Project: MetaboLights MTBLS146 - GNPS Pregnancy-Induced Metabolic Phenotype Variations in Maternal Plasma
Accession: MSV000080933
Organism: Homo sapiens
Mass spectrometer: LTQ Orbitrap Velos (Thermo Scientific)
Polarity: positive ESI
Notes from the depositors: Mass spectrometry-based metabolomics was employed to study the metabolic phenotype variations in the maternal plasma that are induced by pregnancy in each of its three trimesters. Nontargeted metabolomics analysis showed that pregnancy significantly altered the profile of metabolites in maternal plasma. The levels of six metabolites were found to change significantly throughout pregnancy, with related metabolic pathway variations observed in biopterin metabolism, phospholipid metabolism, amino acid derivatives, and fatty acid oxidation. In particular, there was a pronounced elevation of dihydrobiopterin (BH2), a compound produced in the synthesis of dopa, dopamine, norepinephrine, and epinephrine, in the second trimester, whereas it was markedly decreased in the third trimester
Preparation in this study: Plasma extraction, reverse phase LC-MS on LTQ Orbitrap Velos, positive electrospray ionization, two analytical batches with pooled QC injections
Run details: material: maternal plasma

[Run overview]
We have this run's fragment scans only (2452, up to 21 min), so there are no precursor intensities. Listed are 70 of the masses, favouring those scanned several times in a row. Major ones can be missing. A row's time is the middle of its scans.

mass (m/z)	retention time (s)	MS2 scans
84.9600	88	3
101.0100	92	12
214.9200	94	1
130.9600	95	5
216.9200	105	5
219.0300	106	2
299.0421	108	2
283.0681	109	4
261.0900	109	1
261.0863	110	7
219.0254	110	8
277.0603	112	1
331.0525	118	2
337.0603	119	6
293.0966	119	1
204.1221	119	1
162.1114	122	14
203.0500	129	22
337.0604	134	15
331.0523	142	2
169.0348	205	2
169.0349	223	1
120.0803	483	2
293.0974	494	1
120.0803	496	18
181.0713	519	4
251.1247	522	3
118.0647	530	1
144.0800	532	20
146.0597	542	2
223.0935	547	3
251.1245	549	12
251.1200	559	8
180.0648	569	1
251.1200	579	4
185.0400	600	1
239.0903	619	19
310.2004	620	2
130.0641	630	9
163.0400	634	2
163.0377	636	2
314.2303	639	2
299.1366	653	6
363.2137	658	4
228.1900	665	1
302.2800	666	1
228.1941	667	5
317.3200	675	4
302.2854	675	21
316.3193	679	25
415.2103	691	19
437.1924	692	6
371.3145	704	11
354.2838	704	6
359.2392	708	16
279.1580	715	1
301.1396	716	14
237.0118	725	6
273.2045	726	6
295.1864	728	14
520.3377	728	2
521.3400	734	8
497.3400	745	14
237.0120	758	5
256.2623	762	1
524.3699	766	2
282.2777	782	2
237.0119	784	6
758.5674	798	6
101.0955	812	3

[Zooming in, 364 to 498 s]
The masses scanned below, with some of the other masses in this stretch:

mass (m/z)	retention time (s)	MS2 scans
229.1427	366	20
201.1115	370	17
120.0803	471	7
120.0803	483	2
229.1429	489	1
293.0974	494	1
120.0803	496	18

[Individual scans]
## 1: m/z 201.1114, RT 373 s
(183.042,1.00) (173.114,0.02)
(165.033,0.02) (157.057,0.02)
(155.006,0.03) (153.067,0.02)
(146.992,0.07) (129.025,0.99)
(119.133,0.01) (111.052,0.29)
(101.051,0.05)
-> Tentative composition C10H17O4+. A better scan would help confirm this. Some main peaks are unassigned, so the spectrum may be mixed.

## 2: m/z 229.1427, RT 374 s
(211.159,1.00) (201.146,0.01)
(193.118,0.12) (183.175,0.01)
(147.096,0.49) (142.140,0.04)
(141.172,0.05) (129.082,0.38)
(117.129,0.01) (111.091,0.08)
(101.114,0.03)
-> Tentative composition C12H21O4+. A better scan would help confirm this. Some main peaks are unassigned, so the spectrum may be mixed.

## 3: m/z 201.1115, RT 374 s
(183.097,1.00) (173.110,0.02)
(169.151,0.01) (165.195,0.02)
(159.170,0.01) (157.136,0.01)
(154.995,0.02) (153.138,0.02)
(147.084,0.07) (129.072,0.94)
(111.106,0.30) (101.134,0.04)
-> Tentative composition C10H17O4+. A better scan would help confirm this. Some main peaks are unassigned, so the spectrum may be mixed.

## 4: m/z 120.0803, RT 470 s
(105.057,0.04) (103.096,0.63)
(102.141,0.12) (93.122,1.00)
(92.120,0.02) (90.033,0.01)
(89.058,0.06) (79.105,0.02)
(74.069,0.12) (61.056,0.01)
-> Tentative composition C8H10N+. A better scan would help confirm this. Some main peaks are unassigned, so the spectrum may be mixed.

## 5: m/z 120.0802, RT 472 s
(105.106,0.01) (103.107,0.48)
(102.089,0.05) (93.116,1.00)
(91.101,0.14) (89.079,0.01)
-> Tentative composition C8H10N+. A better scan would help confirm this. Some main peaks are unassigned, so the spectrum may be mixed.

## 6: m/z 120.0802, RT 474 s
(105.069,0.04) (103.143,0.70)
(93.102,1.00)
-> Tentative composition C8H10N+. A better scan would help confirm this. Some main peaks are unassigned, so the spectrum may be mixed.

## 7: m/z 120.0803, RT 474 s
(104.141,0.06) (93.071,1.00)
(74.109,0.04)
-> Composition C8H10N+; not identified further. A better scan would help confirm this.
Peak formulas, by exact mass:
m/z 93.071 C7H9+ (loss of HCN)

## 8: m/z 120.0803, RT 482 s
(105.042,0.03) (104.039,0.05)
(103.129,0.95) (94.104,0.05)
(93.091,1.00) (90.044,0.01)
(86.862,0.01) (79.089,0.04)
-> Tentative composition C8H10N+. A better scan would help confirm this. Some main peaks are unassigned, so the spectrum may be mixed.

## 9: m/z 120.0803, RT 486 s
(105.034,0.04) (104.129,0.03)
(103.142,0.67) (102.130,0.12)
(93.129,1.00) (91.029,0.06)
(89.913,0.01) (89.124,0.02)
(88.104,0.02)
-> Tentative composition C8H10N+. A better scan would help confirm this. Some main peaks are unassigned, so the spectrum may be mixed.

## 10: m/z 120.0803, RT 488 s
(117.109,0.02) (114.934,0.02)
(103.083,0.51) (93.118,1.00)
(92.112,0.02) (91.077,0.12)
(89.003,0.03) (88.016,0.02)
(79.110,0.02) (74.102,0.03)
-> Tentative composition C8H10N+. A better scan would help confirm this. Some main peaks are unassigned, so the spectrum may be mixed.

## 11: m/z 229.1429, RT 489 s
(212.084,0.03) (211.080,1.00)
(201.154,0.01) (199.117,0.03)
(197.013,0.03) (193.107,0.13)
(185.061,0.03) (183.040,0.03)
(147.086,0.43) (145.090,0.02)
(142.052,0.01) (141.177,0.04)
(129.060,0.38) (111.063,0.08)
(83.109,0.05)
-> Tentative composition C12H21O4+. A better scan would help confirm this. Some main peaks are unassigned, so the spectrum may be mixed.

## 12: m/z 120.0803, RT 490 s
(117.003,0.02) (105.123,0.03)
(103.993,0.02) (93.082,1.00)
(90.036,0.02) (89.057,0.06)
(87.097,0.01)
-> Tentative composition C8H10N+. A better scan would help confirm this. Some main peaks are unassigned, so the spectrum may be mixed.

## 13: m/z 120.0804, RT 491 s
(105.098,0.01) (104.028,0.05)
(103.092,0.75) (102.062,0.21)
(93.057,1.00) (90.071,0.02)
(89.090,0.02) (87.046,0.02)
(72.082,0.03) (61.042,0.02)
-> Tentative composition C8H10N+. A better scan would help confirm this.

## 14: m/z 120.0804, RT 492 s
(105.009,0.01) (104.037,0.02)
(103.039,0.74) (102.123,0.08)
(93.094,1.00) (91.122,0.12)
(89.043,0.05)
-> Tentative composition C8H10N+. A better scan would help confirm this. Some main peaks are unassigned, so the spectrum may be mixed.

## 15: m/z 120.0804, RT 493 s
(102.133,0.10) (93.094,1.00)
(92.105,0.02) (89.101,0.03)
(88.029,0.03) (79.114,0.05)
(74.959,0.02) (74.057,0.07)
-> Tentative composition C8H10N+. A better scan would help confirm this. Some main peaks are unassigned, so the spectrum may be mixed.

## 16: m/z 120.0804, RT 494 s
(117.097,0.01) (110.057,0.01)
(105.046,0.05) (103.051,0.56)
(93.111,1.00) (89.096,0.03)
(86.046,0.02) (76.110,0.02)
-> Tentative composition C8H10N+. A better scan would help confirm this. Some main peaks are unassigned, so the spectrum may be mixed.

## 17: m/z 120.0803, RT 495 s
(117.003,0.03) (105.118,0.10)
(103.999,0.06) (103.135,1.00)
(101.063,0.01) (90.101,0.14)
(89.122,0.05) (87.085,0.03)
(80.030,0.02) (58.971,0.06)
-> Tentative composition C8H10N+. A better scan would help confirm this. Some main peaks are unassigned, so the spectrum may be mixed.

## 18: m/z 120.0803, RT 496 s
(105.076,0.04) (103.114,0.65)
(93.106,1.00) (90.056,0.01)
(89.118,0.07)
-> Tentative composition C8H10N+. Some main peaks are unassigned, so the spectrum may be mixed.

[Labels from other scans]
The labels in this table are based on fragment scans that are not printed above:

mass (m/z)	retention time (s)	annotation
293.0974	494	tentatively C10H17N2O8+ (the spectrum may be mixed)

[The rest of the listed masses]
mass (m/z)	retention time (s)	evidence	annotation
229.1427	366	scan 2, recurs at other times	tentatively C12H21O4+ (the spectrum may be mixed) (perhaps background, or a peak's tail)
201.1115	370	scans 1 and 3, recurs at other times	tentatively C10H17O4+ (the spectrum may be mixed) (perhaps background, or a peak's tail)
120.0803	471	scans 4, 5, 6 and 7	tentatively C8H10N+ (the spectrum may be mixed)
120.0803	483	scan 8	tentatively C8H10N+ (the spectrum may be mixed)
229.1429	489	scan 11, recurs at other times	tentatively C12H21O4+ (the spectrum may be mixed) (perhaps background, or a peak's tail)
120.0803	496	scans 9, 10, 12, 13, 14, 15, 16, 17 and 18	tentatively C8H10N+ (the spectrum may be mixed)